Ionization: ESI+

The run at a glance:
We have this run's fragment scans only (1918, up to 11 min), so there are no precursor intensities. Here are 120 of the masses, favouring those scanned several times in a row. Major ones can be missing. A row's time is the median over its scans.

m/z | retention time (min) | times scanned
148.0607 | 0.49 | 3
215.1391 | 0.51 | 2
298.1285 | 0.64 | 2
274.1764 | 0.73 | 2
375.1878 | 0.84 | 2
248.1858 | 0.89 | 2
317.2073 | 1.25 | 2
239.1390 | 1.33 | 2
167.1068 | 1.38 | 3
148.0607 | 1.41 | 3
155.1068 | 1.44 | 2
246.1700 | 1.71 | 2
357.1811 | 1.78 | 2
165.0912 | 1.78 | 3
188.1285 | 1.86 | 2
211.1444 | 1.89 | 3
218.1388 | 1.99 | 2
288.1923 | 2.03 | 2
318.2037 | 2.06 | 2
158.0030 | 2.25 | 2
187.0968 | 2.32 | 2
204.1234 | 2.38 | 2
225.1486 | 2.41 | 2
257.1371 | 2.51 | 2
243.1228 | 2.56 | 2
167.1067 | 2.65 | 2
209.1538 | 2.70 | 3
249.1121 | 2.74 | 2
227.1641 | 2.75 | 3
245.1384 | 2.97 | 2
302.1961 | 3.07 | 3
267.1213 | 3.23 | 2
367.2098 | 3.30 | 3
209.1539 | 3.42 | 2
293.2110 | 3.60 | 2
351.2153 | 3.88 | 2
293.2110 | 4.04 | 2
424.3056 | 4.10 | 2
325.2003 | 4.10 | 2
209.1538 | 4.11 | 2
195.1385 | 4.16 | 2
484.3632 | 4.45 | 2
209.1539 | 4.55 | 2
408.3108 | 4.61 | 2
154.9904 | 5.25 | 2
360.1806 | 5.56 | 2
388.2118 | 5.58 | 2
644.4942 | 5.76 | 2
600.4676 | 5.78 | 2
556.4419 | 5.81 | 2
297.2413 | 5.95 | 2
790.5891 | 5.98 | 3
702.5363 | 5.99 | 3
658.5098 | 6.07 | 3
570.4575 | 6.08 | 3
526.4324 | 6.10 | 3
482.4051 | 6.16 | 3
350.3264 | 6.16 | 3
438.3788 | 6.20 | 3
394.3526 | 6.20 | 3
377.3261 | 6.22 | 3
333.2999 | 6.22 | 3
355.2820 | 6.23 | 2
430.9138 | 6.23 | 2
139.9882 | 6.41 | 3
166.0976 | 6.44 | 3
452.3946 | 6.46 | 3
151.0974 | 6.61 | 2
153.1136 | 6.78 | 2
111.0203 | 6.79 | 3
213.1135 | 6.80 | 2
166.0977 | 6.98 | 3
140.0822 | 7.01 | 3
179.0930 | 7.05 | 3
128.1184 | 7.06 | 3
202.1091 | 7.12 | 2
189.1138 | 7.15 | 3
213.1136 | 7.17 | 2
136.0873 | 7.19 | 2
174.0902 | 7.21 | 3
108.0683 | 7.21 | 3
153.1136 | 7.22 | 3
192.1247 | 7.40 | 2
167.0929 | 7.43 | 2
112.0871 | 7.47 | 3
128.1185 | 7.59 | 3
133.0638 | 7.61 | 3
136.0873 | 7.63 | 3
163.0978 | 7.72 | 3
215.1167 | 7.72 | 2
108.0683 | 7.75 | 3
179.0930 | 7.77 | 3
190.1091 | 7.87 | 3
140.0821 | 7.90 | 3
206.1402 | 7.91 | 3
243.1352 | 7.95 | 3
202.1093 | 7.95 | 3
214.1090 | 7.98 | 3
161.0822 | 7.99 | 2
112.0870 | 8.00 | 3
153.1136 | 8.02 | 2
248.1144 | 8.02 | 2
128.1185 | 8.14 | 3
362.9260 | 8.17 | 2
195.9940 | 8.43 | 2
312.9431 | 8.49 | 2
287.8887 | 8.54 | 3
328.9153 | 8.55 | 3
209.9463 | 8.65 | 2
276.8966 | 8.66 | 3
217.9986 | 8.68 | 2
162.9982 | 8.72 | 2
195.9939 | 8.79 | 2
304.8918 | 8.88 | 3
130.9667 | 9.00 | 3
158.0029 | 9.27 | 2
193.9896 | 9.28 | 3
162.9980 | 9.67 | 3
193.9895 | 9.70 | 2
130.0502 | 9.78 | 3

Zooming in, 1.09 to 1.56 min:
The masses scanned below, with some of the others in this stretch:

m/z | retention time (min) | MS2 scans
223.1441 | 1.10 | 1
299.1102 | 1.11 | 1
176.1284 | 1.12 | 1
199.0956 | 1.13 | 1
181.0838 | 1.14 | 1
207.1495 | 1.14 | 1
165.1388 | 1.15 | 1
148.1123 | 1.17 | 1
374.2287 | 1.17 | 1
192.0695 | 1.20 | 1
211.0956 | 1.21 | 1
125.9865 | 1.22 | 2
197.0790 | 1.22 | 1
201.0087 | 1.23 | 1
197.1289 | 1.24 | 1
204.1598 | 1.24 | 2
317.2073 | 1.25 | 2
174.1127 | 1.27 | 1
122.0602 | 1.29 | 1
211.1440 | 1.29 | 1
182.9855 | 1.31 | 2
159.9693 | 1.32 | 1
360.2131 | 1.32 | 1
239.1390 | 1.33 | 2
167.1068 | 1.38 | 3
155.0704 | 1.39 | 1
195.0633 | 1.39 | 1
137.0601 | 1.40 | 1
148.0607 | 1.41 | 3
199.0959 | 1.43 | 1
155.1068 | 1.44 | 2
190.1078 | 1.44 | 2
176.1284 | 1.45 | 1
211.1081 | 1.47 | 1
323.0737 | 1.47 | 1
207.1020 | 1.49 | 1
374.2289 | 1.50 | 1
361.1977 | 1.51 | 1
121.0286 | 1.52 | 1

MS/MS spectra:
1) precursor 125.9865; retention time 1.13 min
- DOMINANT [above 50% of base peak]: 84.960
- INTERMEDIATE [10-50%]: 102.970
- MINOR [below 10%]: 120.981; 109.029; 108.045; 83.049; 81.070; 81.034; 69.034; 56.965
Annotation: Likely calcium adduct ion: CaC3H4NO2+. (p = 0.65)

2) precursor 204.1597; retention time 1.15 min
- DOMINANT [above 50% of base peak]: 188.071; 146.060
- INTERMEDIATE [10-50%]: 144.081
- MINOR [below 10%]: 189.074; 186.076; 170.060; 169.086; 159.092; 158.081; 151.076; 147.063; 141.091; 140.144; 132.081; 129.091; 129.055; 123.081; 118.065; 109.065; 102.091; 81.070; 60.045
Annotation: The ion is C10H22NO3+. A better scan would help confirm this. Some main peaks are unassigned, so the spectrum may be mixed.

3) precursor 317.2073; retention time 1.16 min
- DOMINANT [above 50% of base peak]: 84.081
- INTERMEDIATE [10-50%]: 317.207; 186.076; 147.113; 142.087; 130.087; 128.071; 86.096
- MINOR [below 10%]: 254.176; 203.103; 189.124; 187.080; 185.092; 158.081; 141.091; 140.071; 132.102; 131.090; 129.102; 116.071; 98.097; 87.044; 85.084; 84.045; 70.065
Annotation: Likely formula C15H28N2O5 ([M+H]+, ion C15H29N2O5+). (p = 0.80). Likely class: Carboxylic acids and derivatives.
Assigned peaks:
- 317.207 precursor
- 254.176 C14H24NO3+
- 186.076 C8H12NO4+
- 147.113 C6H15N2O2+
- 142.087 C7H12NO2+
- 140.071 C7H10NO2+
- 132.102 C6H14NO2+
- 130.087 C6H12NO2+
- 129.102 C6H13N2O+
- 128.071 C6H10NO2+
- 98.097 C6H12N+
- 87.044 C4H7O2+
- 86.096 C5H12N+
- 84.081 C5H10N+
Candidates for C15H28N2O5 [M+H]+, with the chance of each:
- 0.13 9-[[(5S)-5-amino-5-carboxypentyl]amino]-9-oxononanoic acid, NC(CCCCNC(=O)CCCCCCCC(=O)O)C(=O)O
- 0.04 9-[[(1S)-5-amino-1-carboxypentyl]amino]-9-oxononanoic acid, NCCCCC(NC(=O)CCCCCCCC(=O)O)C(=O)O (in silico)
- 0.83 none of these

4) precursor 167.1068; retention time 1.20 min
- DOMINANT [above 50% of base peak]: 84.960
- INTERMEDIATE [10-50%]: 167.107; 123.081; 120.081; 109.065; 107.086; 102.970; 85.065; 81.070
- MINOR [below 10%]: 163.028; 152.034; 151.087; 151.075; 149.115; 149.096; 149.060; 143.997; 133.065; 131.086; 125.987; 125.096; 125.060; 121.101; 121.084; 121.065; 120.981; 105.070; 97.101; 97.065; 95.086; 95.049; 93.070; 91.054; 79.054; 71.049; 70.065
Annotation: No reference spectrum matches. Formula: undetermined. Mass differences fit C2H4O2 to 107.086. By mass alone: 149.096 C10H13O+, 125.096 C8H13O+, 125.060 C7H9O2+, 123.081 C8H11O+, 121.101 C9H13+, 120.081 C8H10N+, 109.065 C7H9O+, 107.086 C8H11+, 95.086 C7H11+, 93.070 C7H9+, 91.054 C7H7+, 85.065 C5H9O+, 81.070 C6H9+, 79.054 C6H7+.

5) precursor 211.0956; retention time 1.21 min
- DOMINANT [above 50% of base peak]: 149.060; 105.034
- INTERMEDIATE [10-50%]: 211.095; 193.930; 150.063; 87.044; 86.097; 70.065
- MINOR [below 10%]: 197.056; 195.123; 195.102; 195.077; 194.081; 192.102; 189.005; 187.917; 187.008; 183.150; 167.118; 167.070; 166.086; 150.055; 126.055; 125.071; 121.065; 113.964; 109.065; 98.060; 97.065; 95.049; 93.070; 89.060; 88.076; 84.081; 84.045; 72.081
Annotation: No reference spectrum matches. Formula: undetermined. By mass alone: 121.065 C8H9O+, 109.065 C7H9O+, 97.065 C6H9O+, 89.060 C4H9O2+, 87.044 C4H7O2+, 72.081 C4H10N+, 70.065 C4H8N+.

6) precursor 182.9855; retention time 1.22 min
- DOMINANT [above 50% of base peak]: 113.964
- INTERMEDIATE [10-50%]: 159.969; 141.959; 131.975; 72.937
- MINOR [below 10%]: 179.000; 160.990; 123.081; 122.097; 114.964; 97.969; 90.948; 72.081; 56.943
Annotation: Likely inorganic or metal-containing ion. (p = 0.80)

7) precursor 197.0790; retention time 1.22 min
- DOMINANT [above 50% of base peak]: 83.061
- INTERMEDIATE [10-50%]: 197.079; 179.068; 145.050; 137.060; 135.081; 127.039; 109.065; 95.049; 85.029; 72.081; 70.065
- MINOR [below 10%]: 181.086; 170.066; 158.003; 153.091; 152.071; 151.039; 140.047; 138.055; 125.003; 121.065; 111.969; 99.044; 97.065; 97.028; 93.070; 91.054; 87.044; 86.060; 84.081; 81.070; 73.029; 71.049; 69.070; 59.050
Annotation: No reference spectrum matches. Formula: undetermined. Mass differences fit H2O to 179.068. By mass alone: 152.071 C8H10NO2+, 145.050 C6H9O4+, 138.055 C7H8NO2+, 127.039 C6H7O3+, 121.065 C8H9O+, 109.065 C7H9O+, 99.044 C5H7O2+, 97.065 C6H9O+, 97.028 C5H5O2+, 95.049 C6H7O+, 93.070 C7H9+, 91.054 C7H7+, 87.044 C4H7O2+, 86.060 C4H8NO+, 85.029 C4H5O2+, 81.070 C6H9+, 73.029 C3H5O2+, 71.049 C4H7O+, 69.070 C5H9+, 59.050 C3H7O+.

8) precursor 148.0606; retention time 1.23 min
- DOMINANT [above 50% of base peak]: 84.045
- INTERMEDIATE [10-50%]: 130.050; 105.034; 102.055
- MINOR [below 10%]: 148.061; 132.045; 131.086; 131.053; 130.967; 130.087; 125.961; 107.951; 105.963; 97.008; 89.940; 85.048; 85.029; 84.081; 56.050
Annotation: C5H9NO4, seen as [M+H]+; assigned to glutamic acid, NC(CCC(=O)O)C(=O)O. (p = 0.91). Likely class: Carboxylic acids and derivatives.
Assigned peaks:
- 148.061 precursor
- 130.050 C5H8NO3+
- 102.055 C4H8NO2+
- 84.045 C4H6NO+
- 56.050 C3H6N+
Candidates for C5H9NO4 [M+H]+, with the chance of each:
- 0.91 glutamic acid, NC(CCC(=O)O)C(=O)O
- 0.09 none of these

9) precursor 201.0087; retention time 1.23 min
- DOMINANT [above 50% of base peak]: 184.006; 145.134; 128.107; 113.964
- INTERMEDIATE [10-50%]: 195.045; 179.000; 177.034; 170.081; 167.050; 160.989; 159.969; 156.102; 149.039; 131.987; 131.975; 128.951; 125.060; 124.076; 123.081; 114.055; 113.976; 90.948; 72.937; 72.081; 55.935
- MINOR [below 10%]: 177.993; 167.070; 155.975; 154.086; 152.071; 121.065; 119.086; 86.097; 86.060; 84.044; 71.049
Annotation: Likely iron adduct ion: FeC7H10N2Na+. (p = 0.91)

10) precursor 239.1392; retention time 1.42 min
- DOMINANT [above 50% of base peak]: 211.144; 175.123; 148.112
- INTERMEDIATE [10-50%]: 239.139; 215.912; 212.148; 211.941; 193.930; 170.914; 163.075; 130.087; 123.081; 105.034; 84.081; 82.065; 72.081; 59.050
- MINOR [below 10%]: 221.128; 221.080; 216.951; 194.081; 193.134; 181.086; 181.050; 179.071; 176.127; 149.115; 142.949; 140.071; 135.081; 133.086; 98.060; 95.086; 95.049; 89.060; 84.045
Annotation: The ion is C12H19N2O3+. (p = 0.98).
Assigned peaks:
- 239.139 precursor
- 221.128 C12H17N2O2+
- 211.144 C11H19N2O2+
- 194.081 C10H12NO3+
- 193.134 C11H17N2O+
- 181.086 C10H13O3+
- 179.071 C10H11O3+
- 175.123 C11H15N2+
- 163.075 C10H11O2+
- 148.112 C10H14N+
- 140.071 C7H10NO2+
- 135.081 C9H11O+
- 130.087 C6H12NO2+
- 123.081 C8H11O+
- 105.034 C7H5O+
- 98.060 C5H8NO+
- 95.086 C7H11+
- 95.049 C6H7O+
- 84.081 C5H10N+
- 84.045 C4H6NO+
- 82.065 C5H8N+
- 72.081 C4H10N+
- 59.050 C3H7O+

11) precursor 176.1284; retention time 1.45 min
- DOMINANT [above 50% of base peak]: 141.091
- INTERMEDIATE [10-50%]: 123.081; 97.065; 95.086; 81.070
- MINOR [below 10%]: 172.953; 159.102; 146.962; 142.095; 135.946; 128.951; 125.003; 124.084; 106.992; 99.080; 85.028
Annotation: Likely formula C8H14O3 ([M+NH4]+, ion C8H18NO3+). (p = 0.95).
Assigned peaks:
- 141.091 C8H13O2+
- 123.081 C8H11O+
- 97.065 C6H9O+
- 95.086 C7H11+
- 85.028 C4H5O2+
- 81.070 C6H9+
Candidates for C8H14O3 [M+NH4]+, with the chance of each:
- 0.05 5-ethyl-5-[(1R)-1-hydroxyethyl]oxolan-2-one, CCC1(C(C)O)CCC(=O)O1
- 0.05 4-ethyl-5-oxohexanoic acid, CCC(CCC(=O)O)C(C)=O
- 0.04 6-(1-hydroxyethyl)-5-methyloxan-2-one, CC(O)C1OC(=O)CCC1C
- 0.86 none of these

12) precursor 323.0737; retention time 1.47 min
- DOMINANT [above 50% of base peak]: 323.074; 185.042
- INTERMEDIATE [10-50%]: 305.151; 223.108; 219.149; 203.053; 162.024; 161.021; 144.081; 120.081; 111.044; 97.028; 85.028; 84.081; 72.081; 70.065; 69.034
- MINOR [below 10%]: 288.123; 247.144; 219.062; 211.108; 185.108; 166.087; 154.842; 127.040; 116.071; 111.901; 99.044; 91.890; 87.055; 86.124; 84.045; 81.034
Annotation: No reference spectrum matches. Formula candidates: C11H11N6O6+, score 0.33. Mass differences fit C6H10O5 to 161.021. By mass alone: 144.081 C10H10N+, 127.040 C6H7O3+, 120.081 C8H10N+, 116.071 C5H10NO2+, 111.044 C6H7O2+, 99.044 C5H7O2+, 97.028 C5H5O2+, 87.055 C3H7N2O+, 85.028 C4H5O2+, 84.081 C5H10N+, 84.045 C4H6NO+, 81.034 C5H5O+, 72.081 C4H10N+, 70.065 C4H8N+, 69.034 C4H5O+.

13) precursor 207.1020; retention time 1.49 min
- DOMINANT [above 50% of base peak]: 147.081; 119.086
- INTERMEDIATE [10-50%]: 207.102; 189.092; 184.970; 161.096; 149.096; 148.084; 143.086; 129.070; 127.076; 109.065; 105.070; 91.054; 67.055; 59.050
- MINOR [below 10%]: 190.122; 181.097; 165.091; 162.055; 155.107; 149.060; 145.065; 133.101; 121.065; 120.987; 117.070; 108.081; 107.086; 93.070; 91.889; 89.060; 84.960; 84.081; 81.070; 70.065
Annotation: The ion is C12H15O3+. (p = 0.99).
Assigned peaks:
- 207.102 precursor
- 189.092 C12H13O2+
- 165.091 C10H13O2+
- 161.096 C11H13O+
- 149.096 C10H13O+
- 149.060 C9H9O2+
- 147.081 C10H11O+
- 145.065 C10H9O+
- 143.086 C11H11+
- 133.101 C10H13+
- 129.070 C10H9+
- 127.076 C7H11O2+
- 121.065 C8H9O+
- 119.086 C9H11+
- 117.070 C9H9+
- 109.065 C7H9O+
- 107.086 C8H11+
- 105.070 C8H9+
- 93.070 C7H9+
- 91.054 C7H7+
- 81.070 C6H9+
- 67.055 C5H7+
- 59.050 C3H7O+

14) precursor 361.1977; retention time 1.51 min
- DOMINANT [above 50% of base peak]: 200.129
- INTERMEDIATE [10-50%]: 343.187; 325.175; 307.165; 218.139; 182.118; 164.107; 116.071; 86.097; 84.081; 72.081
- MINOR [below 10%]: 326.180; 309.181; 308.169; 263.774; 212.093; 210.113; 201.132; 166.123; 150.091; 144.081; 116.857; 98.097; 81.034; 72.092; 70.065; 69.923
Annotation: Likely formula C16H28N2O7 ([M+H]+, ion C16H29N2O7+). (p = 0.76). Likely class: Carboxylic acids and derivatives.
Assigned peaks:
- 343.187 C16H27N2O6+
- 325.175 C16H25N2O5+
- 307.165 C16H23N2O4+
- 218.139 C10H20NO4+
- 212.093 C10H14NO4+
- 210.113 C11H16NO3+
- 200.129 C10H18NO3+
- 182.118 C10H16NO2+
- 166.123 C10H16NO+
- 164.107 C10H14NO+
- 116.071 C5H10NO2+
- 98.097 C6H12N+
- 86.097 C5H12N+
- 84.081 C5H10N+
- 81.034 C5H5O+
- 72.081 C4H10N+
- 70.065 C4H8N+

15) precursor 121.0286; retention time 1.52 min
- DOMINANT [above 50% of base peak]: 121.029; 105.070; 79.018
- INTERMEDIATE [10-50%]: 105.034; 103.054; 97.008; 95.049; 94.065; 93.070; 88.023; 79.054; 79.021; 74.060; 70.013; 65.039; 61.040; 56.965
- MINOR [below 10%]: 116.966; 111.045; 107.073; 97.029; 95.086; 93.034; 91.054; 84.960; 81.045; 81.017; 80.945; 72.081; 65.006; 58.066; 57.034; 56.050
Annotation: Tentative composition C7H5O2+. This spectrum alone may not be enough to confirm it. Some main peaks are unassigned, so the spectrum may be mixed.

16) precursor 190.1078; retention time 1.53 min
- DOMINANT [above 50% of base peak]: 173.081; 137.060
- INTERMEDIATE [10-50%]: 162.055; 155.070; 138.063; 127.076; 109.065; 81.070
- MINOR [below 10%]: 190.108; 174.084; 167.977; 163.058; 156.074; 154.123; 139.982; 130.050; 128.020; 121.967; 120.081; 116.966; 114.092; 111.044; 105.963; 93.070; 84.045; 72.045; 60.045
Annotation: The ion is C8H16NO4+. (p = 1.00).
Assigned peaks:
- 190.108 precursor
- 173.081 C8H13O4+
- 155.070 C8H11O3+
- 137.060 C8H9O2+
- 127.076 C7H11O2+
- 111.044 C6H7O2+
- 109.065 C7H9O+
- 81.070 C6H9+

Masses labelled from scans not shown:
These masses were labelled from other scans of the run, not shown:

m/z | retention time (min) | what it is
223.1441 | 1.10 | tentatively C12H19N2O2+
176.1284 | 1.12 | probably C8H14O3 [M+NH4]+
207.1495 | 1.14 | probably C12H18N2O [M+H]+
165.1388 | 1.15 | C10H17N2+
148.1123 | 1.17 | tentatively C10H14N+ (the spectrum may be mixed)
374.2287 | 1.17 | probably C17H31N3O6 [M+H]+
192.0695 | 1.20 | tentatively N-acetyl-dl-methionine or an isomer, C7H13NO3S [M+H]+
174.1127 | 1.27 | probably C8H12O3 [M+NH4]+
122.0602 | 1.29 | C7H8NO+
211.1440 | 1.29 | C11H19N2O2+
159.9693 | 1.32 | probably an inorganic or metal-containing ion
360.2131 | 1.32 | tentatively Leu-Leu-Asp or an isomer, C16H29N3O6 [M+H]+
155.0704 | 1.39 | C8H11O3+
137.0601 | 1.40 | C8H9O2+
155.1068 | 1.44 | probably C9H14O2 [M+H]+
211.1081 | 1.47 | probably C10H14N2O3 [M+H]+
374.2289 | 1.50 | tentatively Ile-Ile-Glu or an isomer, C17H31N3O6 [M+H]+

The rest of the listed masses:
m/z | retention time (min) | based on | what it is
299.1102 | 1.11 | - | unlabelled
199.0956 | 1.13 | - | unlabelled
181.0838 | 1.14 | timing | probably [M+Na]+ of the molecule that gives 176.1284 (C8H14O3)
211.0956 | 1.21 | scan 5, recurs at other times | unlabelled (perhaps background, or a peak's tail)
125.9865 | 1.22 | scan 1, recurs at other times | probably a calcium adduct ion (perhaps background, or a peak's tail)
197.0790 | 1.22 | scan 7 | unlabelled
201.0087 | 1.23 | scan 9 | probably an iron adduct ion
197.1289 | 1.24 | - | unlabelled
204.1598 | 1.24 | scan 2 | probably C10H22NO3+ (the spectrum may be mixed)
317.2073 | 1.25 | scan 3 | probably C15H28N2O5 [M+H]+
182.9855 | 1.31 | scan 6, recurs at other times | probably an inorganic or metal-containing ion (perhaps background, or a peak's tail)
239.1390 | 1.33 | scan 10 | C12H19N2O3+
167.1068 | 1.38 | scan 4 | unlabelled
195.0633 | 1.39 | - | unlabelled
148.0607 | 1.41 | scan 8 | glutamic acid, C5H9NO4 [M+H]+
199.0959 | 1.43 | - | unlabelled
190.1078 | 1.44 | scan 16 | C8H16NO4+
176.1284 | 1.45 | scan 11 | probably C8H14O3 [M+NH4]+
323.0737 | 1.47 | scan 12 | unlabelled
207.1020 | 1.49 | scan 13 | C12H15O3+
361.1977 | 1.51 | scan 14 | probably C16H28N2O7 [M+H]+
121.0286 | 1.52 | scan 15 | tentatively C7H5O2+ (the spectrum may be mixed)

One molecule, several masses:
- At 1.12 min, 2 masses probably come from one molecule, C8H14O3: 176.1284 [M+NH4]+ and 181.0838 [M+Na]+.